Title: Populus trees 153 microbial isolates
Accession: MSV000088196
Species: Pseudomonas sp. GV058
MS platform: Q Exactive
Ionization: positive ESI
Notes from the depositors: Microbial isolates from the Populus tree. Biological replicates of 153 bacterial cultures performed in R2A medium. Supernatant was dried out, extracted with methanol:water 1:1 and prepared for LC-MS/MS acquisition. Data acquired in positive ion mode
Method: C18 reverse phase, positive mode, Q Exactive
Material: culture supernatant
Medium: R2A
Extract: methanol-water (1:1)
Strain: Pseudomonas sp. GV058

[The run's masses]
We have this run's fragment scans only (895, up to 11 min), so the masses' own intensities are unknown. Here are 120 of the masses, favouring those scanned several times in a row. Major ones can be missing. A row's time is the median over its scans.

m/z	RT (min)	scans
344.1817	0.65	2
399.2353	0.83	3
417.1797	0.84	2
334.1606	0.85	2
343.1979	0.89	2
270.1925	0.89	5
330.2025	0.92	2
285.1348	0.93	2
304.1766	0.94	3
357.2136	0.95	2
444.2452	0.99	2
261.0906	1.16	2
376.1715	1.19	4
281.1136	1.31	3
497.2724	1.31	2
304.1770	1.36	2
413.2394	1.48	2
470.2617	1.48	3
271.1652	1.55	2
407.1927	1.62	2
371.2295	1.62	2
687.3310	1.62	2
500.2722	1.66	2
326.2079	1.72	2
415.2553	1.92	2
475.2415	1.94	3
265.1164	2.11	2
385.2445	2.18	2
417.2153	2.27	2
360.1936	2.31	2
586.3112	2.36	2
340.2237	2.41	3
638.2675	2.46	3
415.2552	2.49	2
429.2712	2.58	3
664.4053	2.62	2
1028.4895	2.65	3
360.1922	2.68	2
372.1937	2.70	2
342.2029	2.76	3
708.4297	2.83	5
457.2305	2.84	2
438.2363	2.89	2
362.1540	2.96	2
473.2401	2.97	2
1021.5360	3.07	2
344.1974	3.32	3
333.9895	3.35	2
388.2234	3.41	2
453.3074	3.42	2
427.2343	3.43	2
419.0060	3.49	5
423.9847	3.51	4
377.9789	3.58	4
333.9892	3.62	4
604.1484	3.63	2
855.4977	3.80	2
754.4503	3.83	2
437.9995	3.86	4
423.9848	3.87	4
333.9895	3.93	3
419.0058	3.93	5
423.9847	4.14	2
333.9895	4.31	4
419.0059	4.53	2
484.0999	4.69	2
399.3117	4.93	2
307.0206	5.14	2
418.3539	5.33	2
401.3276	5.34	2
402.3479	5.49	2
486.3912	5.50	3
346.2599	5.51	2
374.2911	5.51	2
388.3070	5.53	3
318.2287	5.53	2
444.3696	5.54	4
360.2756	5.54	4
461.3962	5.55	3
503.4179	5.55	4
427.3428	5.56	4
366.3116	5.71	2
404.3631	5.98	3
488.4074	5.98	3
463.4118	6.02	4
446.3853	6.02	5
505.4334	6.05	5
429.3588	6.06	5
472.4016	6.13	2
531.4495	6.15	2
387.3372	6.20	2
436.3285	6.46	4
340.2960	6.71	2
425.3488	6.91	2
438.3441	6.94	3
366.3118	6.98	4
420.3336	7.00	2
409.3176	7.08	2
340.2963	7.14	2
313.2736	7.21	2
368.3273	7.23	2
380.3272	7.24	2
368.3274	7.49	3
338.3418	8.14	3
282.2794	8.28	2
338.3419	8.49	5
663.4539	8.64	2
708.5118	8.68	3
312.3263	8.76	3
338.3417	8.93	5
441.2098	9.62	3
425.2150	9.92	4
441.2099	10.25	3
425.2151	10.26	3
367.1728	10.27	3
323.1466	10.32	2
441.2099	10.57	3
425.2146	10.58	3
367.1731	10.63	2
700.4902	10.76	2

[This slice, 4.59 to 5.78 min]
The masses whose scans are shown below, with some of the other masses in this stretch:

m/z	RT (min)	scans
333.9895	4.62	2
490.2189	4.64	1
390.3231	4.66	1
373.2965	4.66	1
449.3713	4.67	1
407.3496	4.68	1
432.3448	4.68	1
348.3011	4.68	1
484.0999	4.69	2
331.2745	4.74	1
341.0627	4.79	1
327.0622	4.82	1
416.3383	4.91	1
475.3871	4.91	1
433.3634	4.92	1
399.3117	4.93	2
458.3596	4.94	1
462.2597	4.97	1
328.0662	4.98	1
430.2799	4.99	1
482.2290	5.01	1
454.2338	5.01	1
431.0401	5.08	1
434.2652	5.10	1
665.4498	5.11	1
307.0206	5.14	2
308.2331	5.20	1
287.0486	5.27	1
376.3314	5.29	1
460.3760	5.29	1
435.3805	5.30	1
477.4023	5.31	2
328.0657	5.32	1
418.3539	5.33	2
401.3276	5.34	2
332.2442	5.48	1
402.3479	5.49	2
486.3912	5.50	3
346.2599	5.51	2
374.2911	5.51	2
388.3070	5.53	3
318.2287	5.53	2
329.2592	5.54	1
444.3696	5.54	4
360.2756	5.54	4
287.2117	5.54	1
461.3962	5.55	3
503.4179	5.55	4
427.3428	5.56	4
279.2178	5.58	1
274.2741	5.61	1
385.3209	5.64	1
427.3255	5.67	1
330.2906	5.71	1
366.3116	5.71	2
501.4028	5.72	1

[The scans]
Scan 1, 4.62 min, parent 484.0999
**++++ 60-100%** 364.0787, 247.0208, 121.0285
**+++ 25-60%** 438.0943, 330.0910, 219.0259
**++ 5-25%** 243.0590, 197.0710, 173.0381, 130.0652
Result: C23H22N3O5S2+; most likely C23H21N3O5S2 as [M+H]+. No structure assigned. (p = 0.96).
Assigned peaks:
m/z 121.0285 C7H5O2+
m/z 130.0652 C9H8N+
m/z 197.0710 C12H9N2O+
m/z 243.0590 C13H11N2OS+
m/z 330.0910 C16H16N3O3S+
m/z 364.0787 C16H18N3O3S2+
m/z 438.0943 C22H20N3O3S2+ (loss of CH2O2)

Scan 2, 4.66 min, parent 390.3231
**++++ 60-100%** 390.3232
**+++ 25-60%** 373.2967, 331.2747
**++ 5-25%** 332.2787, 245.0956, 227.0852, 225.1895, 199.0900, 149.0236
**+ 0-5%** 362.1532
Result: Best ion formula, uncertain: C22H40N5O+. This scan alone may not settle the call. (p = 0.77).
Assigned peaks:
m/z 331.2747 C21H35N2O+ (loss of CH5N3)
m/z 373.2967 C22H37N4O+ (loss of NH3)
m/z 390.3232 C22H40N5O+ precursor

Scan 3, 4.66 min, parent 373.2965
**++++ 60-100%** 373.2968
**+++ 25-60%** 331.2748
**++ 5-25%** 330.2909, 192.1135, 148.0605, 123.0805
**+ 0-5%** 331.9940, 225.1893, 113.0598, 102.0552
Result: Best ion formula, uncertain: C22H37N4O+. This ion alone may not settle the call. (p = 0.64).
Assigned peaks:
m/z 123.0805 C8H11O+
m/z 192.1135 C10H14N3O+
m/z 330.2909 C21H36N3+ (loss of HNCO)
m/z 331.2748 C21H35N2O+ (loss of CH2N2)
m/z 373.2968 C22H37N4O+ precursor

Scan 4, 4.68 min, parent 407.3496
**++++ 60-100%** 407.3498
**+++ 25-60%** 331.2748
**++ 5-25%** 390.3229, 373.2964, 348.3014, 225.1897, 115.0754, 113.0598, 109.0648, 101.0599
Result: Neutral losses: NH3 to 390.3229. Fragments with one fitting formula: 115.0754 C6H11O2+, 113.0598 C6H9O2+, 109.0648 C7H9O+, 101.0599 C5H9O2+.

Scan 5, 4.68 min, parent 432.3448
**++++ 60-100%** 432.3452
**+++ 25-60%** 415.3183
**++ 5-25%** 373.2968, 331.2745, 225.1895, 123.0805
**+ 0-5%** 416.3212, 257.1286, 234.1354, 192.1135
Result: Neutral losses: NH3 to 415.3183. Fragments with one fitting formula: 123.0805 C8H11O+.

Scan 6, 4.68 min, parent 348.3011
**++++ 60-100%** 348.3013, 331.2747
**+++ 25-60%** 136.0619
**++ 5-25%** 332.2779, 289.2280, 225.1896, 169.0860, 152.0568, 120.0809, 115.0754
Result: Best ion formula, uncertain: C21H38N3O+. (p = 0.64).
Assigned peaks:
m/z 120.0809 C8H10N+
m/z 289.2280 C18H29N2O+ (loss of C3H9N)
m/z 331.2747 C21H35N2O+ (loss of NH3)
m/z 348.3013 C21H38N3O+ precursor

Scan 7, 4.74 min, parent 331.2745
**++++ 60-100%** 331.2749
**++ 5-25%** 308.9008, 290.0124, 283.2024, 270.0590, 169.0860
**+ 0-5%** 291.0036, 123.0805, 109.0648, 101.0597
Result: Fragments with one fitting formula: 123.0805 C8H11O+, 109.0648 C7H9O+, 101.0597 C5H9O2+.

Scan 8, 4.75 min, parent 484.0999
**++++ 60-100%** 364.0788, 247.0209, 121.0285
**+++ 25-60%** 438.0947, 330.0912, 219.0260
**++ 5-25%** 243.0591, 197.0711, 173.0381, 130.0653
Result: C23H22N3O5S2+; most likely C23H21N3O5S2 as [M+H]+. No structure assigned. (p = 0.96).
Assigned peaks:
m/z 121.0285 C7H5O2+
m/z 130.0653 C9H8N+
m/z 197.0711 C12H9N2O+
m/z 243.0591 C13H11N2OS+
m/z 330.0912 C16H16N3O3S+
m/z 364.0788 C16H18N3O3S2+
m/z 438.0947 C22H20N3O3S2+ (loss of CH2O2)

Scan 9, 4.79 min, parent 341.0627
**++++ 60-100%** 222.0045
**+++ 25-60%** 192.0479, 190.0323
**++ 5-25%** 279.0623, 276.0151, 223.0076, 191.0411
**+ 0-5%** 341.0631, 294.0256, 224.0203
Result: C14H17N2O4S2+; most likely C14H16N2O4S2 as [M+H]+. No structure assigned. (p = 0.90). Likely class: Carboxylic acids and derivatives.
Assigned peaks:
m/z 190.0323 C10H8NOS+
m/z 192.0479 C10H10NOS+
m/z 222.0045 C10H8NOS2+
m/z 276.0151 C13H10NO2S2+
m/z 279.0623 C13H15N2OS2+ (loss of CH2O3)
m/z 294.0256 C13H12NO3S2+ (loss of CH5NO)
m/z 341.0631 C14H17N2O4S2+ precursor

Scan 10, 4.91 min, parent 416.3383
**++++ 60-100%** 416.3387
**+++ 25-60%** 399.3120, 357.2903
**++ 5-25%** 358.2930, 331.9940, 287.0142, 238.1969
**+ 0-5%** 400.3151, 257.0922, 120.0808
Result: Neutral losses: NH3 to 399.3120. Fragments with one fitting formula: 120.0808 C8H10N+.

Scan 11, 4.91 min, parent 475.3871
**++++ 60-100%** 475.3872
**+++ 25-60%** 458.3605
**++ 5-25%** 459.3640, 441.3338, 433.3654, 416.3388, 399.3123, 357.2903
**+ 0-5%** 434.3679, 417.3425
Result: Formula candidates: C27H52N2NaO3+ 0.12; C24H51N4O5+ 0.09. Neutral losses: NH3 to 458.3605.

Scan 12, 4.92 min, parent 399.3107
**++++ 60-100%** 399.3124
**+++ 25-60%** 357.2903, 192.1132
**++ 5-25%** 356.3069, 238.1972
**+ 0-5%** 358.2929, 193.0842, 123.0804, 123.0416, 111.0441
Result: Fragments with one fitting formula: 123.0804 C8H11O+, 111.0441 C6H7O2+.

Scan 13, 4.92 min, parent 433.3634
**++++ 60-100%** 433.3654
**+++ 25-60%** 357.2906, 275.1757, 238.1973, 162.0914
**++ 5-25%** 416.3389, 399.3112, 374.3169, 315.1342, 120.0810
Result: Fragments with one fitting formula: 120.0810 C8H10N+.

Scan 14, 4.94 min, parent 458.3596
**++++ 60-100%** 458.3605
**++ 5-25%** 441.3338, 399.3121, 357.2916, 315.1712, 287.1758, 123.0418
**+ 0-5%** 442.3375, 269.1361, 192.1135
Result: Formula candidates: C24H48N3O5+ 0.96. The first would be C24H47N3O5 as [M+H]+. Assuming C24H48N3O5+: assigned ions: 441.3338 C24H45N2O5+, 399.3121 C23H43O5+, 357.2916 C23H37N2O+, 192.1135 C10H14N3O+. Neutral losses: NH3 to 441.3338.

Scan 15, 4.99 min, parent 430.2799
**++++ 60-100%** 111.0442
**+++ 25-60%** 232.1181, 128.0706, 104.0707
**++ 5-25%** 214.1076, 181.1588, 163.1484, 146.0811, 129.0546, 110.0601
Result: Best ion formula, uncertain: C22H40NO7+. (p = 0.67).
Assigned peaks:
m/z 104.0707 C4H10NO2+
m/z 110.0601 C6H8NO+
m/z 111.0442 C6H7O2+
m/z 128.0706 C6H10NO2+
m/z 129.0546 C6H9O3+
m/z 146.0811 C6H12NO3+
m/z 163.1484 C12H19+
m/z 181.1588 C12H21O+
m/z 214.1076 C10H16NO4+
m/z 232.1181 C10H18NO5+

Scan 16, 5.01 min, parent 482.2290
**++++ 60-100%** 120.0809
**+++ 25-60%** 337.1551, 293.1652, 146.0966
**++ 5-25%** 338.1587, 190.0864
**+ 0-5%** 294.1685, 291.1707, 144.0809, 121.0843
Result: C26H32N3O6+; most likely C26H31N3O6 as [M+H]+. No structure assigned. (p = 0.87).
Assigned peaks:
m/z 120.0809 C8H10N+
m/z 144.0809 C10H10N+
m/z 146.0966 C10H12N+
m/z 190.0864 C11H12NO2+
m/z 291.1707 C16H23N2O3+
m/z 293.1652 C19H21N2O+
m/z 337.1551 C20H21N2O3+

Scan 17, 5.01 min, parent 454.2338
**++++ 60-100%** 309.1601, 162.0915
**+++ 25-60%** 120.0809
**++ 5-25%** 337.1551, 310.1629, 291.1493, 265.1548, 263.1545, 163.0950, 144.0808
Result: C25H32N3O5+; most likely C25H31N3O5 as [M+H]+. No structure assigned. (p = 0.97). Likely class: Carboxylic acids and derivatives.
Assigned peaks:
m/z 120.0809 C8H10N+
m/z 144.0808 C10H10N+
m/z 162.0915 C10H12NO+
m/z 263.1545 C18H19N2+
m/z 265.1548 C14H21N2O3+
m/z 291.1493 C19H19N2O+
m/z 309.1601 C19H21N2O2+
m/z 337.1551 C20H21N2O3+
Candidates for C25H31N3O5 [M+H]+, with the chance of each:
CC(C)C(NC(=O)C(Cc1ccccc1)NC(=O)C(Cc1ccccc1)NCC=O)C(=O)O (in silico) (13%)
CC(=O)NC(Cc1ccccc1)C(=O)NC(Cc1ccccc1)C(=O)NC(C(=O)O)C(C)C (in silico) (4%)
none of these (83%)

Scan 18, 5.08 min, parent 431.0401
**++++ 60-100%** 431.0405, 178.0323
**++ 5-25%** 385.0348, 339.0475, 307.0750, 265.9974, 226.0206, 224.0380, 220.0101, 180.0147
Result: Best ion formula, uncertain: C16H19N2O6S3+. (p = 0.83).
Assigned peaks:
m/z 178.0323 C9H8NOS+
m/z 180.0147 C5H10NO2S2+
m/z 220.0101 C7H10NO3S2+
m/z 224.0380 C10H10NO3S+
m/z 226.0206 C6H12NO4S2+
m/z 265.9974 C8H12NO3S3+
m/z 307.0750 C14H15N2O4S+
m/z 339.0475 C14H15N2O4S2+ (loss of C2H4O2S)
m/z 385.0348 C15H17N2O4S3+ (loss of CH2O2)
m/z 431.0405 C16H19N2O6S3+ precursor

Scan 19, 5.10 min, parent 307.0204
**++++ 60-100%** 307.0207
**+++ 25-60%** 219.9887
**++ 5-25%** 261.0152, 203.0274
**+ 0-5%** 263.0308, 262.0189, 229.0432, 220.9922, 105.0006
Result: [M+H]+ of C13H10N2O3S2; best candidate, uncertain: O=C(O)C1CSC(c2csc(-c3ccccc3O)n2)=N1. (p = 0.54). Likely class: Carboxylic acids and derivatives.
Assigned peaks:
m/z 203.0274 C10H7N2OS+
m/z 219.9887 C10H6NOS2+ (loss of C3H5NO2)
m/z 229.0432 C12H9N2OS+ (loss of CH2O2S)
m/z 261.0152 C12H9N2OS2+ (loss of CH2O2)
m/z 263.0308 C12H11N2OS2+ (loss of CO2)
m/z 307.0207 C13H11N2O3S2+ precursor
Candidates for C13H10N2O3S2 [M+H]+, with the chance of each:
O=C(O)C1CSC(c2csc(-c3ccccc3O)n2)=N1 (54%)
C=COc1ccc2nc(C3=NC(C(=O)O)CS3)sc2c1 (6%)
O=C(O)C1CSC(C=Cc2nc3ccc(O)cc3s2)=N1 (3%)
none of these (37%)

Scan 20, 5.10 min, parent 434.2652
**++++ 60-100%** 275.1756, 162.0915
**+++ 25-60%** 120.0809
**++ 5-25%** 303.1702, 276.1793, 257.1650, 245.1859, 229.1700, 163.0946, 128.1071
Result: C23H36N3O5+; most likely C23H35N3O5 as [M+H]+. No structure assigned. (p = 0.99).
Assigned peaks:
m/z 120.0809 C8H10N+
m/z 128.1071 C7H14NO+
m/z 162.0915 C10H12NO+
m/z 229.1700 C15H21N2+
m/z 245.1859 C12H25N2O3+
m/z 257.1650 C16H21N2O+
m/z 275.1756 C16H23N2O2+
m/z 303.1702 C17H23N2O3+

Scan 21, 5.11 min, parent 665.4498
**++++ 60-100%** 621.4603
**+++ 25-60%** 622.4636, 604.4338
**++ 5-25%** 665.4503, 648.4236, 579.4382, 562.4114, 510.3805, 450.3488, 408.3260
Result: Formula candidates: C35H61N4O8+ 0.37. Neutral losses: NH3 to 648.4236, CO2 to 621.4603.

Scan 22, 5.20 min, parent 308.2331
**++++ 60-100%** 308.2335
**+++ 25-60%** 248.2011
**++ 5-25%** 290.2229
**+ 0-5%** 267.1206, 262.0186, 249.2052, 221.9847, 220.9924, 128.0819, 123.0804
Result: C17H30N3O2+; most likely C17H29N3O2 as [M+H]+. No structure assigned. (p = 0.80).
Assigned peaks:
m/z 123.0804 C8H11O+
m/z 128.0819 C5H10N3O+
m/z 248.2011 C16H26NO+ (loss of CH4N2O)
m/z 290.2229 C17H28N3O+ (loss of H2O)
m/z 308.2335 C17H30N3O2+ precursor
Candidates for C17H29N3O2 [M+H]+, with the chance of each:
CCCCCCCCCC1N=C(N)N2CCCC2=C1C(=O)O (14%)
none of these (86%)

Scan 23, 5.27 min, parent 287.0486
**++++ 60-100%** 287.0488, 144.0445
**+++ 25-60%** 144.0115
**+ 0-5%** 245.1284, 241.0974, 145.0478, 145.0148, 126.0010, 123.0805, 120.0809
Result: C14H11N2O3S+; most likely C14H10N2O3S as [M+H]+. No structure assigned. (p = 0.97). Likely class: Indoles and derivatives.
Assigned peaks:
m/z 144.0115 C5H6NO2S+
m/z 144.0445 C9H6NO+
m/z 287.0488 C14H11N2O3S+ precursor
Candidates for C14H10N2O3S [M+H]+, with the chance of each:
methyl 2-(1H-indole-3-carbonyl)-1,3-thiazole-4-carboxylate, COC(=O)c1csc(C(=O)c2c[nH]c3ccccc23)n1 (7%)
Cc1sc(C(=O)c2c[nH]c3ccccc23)nc1C(=O)O (5%)
O=C(O)c1csc(CC(=O)c2c[nH]c3ccccc23)n1 (in silico) (5%)
O=C(O)Cc1csc(C(=O)c2c[nH]c3ccccc23)n1 (in silico) (3%)
none of these (80%)

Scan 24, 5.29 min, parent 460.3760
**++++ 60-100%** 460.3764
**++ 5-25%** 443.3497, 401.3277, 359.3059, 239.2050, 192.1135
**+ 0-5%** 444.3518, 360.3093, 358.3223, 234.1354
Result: Formula candidates: C24H50N3O5+ 0.29. Neutral losses: NH3 to 443.3497.

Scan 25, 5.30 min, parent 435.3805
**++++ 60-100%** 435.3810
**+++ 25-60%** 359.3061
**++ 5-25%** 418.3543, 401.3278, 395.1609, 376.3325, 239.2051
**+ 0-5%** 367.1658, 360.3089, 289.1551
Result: Neutral losses: NH3 to 418.3543.

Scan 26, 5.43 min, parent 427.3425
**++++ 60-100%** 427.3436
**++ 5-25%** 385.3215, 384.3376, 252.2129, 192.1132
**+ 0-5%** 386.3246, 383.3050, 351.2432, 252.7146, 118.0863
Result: Formula candidates: C26H43N4O+ 0.12. Neutral losses: HNCO to 384.3376.

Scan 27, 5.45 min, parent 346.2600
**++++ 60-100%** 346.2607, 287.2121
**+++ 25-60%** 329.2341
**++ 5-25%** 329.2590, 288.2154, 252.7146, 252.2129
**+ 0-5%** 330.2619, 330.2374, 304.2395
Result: Best ion formula, uncertain: C18H36NO5+. This ion alone may not settle the call.

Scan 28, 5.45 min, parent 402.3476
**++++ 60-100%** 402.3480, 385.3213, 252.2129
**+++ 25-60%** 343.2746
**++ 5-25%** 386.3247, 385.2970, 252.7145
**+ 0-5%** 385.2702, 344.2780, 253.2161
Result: Best ion formula, uncertain: C25H44N3O+.

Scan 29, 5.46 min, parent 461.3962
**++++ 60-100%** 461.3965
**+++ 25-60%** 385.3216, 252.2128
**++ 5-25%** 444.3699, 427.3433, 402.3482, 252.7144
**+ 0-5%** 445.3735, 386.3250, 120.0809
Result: Neutral losses: NH3 to 444.3699. Fragments with one fitting formula: 120.0809 C8H10N+.

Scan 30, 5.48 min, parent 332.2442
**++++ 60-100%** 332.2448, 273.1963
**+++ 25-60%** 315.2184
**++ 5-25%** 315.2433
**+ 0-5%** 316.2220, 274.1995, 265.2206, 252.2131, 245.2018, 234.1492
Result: Best ion formula, uncertain: C18H30N5O+. (p = 0.51).
Assigned peaks:
m/z 245.2018 C16H25N2+ (loss of C2H5N3O)
m/z 273.1963 C17H25N2O+ (loss of CH5N3)
m/z 315.2184 C18H27N4O+ (loss of NH3)
m/z 332.2448 C18H30N5O+ precursor

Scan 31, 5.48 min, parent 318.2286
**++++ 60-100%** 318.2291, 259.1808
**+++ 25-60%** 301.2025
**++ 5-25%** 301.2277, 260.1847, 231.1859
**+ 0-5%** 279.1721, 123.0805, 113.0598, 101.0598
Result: Best ion formula, uncertain: C16H32NO5+. This scan alone may not settle the call.

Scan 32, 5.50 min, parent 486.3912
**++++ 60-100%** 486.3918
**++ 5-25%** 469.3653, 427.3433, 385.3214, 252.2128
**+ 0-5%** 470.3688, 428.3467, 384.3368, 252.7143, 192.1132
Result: Formula candidates: C26H52N3O5+ 0.90. The first would be C26H51N3O5 as [M+H]+. Assuming C26H52N3O5+: fragment formulas: 469.3653 C26H49N2O5+, 427.3433 C25H47O5+, 385.3214 C25H41N2O+, 384.3368 C25H42N3+, 192.1132 C10H14N3O+. Neutral losses: NH3 to 469.3653.

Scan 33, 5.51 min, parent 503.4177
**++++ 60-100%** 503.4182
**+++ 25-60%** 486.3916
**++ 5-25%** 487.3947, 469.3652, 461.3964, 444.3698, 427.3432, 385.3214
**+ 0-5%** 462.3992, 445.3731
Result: Formula only (level 4): C26H54N4O5, [M+H]+.
Assigned peaks:
m/z 385.3214 C25H41N2O+
m/z 444.3698 C25H50NO5+ (loss of CH5N3)
m/z 461.3964 C25H53N2O5+ (loss of CH2N2)
m/z 486.3916 C26H52N3O5+ (loss of NH3)
m/z 503.4182 C26H55N4O5+ precursor

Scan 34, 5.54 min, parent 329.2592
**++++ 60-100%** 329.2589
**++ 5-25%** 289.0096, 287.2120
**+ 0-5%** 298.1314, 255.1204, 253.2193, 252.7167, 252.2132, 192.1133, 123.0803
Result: Neutral losses: C3H6 to 287.2120. Fragments with one fitting formula: 123.0803 C8H11O+.

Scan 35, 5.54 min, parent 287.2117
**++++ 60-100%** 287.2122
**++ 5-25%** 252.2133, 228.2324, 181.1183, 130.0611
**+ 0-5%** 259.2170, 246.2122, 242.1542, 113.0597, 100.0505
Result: Neutral losses: CO to 259.2170, C2H7N to 242.1542.

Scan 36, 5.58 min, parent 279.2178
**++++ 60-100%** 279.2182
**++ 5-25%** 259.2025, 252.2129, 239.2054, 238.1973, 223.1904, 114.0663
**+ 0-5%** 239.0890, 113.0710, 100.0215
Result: Fragments with one fitting formula: 114.0663 C4H8N3O+, 113.0710 C5H9N2O+.

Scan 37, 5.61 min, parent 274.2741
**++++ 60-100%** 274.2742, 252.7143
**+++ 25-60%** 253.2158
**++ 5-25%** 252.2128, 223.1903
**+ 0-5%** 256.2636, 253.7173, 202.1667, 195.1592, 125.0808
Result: Best ion formula, uncertain: C16H36NO2+. Much of the strong signal is not assigned to this ion.

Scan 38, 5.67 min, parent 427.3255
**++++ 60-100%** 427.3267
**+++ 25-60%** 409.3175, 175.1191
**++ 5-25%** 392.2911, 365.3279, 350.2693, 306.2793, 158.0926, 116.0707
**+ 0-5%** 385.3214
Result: Fragments with one fitting formula: 158.0926 C6H12N3O2+, 116.0707 C5H10NO2+.

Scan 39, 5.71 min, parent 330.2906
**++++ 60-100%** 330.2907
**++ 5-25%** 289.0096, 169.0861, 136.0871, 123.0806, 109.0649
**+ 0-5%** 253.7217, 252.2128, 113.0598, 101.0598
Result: Fragments with one fitting formula: 136.0871 C7H10N3+, 123.0806 C8H11O+, 113.0598 C6H9O2+, 109.0649 C7H9O+, 101.0598 C5H9O2+.

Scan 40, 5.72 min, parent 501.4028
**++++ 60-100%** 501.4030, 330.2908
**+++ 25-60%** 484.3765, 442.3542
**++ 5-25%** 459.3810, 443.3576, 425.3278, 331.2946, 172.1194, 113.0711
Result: Formula candidates: C26H53N4O5+ 0.38; C29H54N2NaO3+ 0.13. Neutral losses: NH3 to 484.3765. Fragments with one fitting formula: 172.1194 C6H14N5O+, 113.0711 C5H9N2O+.

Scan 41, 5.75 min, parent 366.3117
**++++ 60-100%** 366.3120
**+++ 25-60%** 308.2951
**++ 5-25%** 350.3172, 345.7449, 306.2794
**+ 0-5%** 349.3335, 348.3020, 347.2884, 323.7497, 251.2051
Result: Best ion formula, uncertain: C21H40N3O2+. (p = 0.73).
Assigned peaks:
m/z 306.2794 C20H36NO+ (loss of CH4N2O)
m/z 308.2951 C20H38NO+ (loss of CH2N2O)
m/z 348.3020 C21H38N3O+ (loss of H2O)
m/z 366.3120 C21H40N3O2+ precursor

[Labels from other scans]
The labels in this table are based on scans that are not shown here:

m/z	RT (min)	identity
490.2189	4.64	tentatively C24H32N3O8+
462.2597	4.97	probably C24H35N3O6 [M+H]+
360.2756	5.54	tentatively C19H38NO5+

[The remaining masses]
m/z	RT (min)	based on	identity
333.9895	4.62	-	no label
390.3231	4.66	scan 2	tentatively C22H40N5O+
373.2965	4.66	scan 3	tentatively C22H37N4O+
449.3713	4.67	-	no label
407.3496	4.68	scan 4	no label
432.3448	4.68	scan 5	no label
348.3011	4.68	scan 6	tentatively C21H38N3O+
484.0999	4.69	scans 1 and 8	probably C23H21N3O5S2 [M+H]+
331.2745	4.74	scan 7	no label
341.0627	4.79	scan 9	probably C14H16N2O4S2 [M+H]+
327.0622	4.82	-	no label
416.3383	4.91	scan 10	no label
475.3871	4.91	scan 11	no label
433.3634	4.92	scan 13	no label
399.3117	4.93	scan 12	no label
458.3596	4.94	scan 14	no label
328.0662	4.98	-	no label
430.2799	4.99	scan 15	tentatively C22H40NO7+
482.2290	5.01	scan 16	probably C26H31N3O6 [M+H]+
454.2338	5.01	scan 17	probably C25H31N3O5 [M+H]+
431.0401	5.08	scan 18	tentatively C16H19N2O6S3+
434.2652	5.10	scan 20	probably C23H35N3O5 [M+H]+
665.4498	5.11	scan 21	no label
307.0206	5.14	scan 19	tentatively O=C(O)C1CSC(c2csc(-c3ccccc3O)n2)=N1, C13H10N2O3S2 [M+H]+
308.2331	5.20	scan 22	probably C17H29N3O2 [M+H]+
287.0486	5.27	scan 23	probably C14H10N2O3S [M+H]+
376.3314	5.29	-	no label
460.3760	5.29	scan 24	no label
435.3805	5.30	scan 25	no label
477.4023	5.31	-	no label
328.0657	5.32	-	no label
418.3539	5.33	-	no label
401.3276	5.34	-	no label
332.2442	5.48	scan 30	tentatively C18H30N5O+
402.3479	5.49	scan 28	tentatively C25H44N3O+
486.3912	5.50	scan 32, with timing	probably [M+H-NH3]+ of the molecule that gives 503.4179 (C26H54N4O5)
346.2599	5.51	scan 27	tentatively C18H36NO5+
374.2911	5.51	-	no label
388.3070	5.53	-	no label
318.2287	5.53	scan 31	tentatively C16H32NO5+
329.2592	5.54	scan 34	no label
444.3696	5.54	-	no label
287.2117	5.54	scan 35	no label
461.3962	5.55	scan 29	no label
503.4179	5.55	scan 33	probably C26H54N4O5 [M+H]+
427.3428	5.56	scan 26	no label
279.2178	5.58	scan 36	no label
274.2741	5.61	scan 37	tentatively C16H36NO2+ (the spectrum may be mixed)
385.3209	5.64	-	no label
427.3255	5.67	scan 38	no label
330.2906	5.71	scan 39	no label
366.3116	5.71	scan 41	tentatively C21H40N3O2+
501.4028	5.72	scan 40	no label

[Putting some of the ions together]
- At 5.55 min, 2 masses probably come from one molecule, C26H54N4O5: 503.4179 [M+H]+ and 486.3912 [M+H-NH3]+.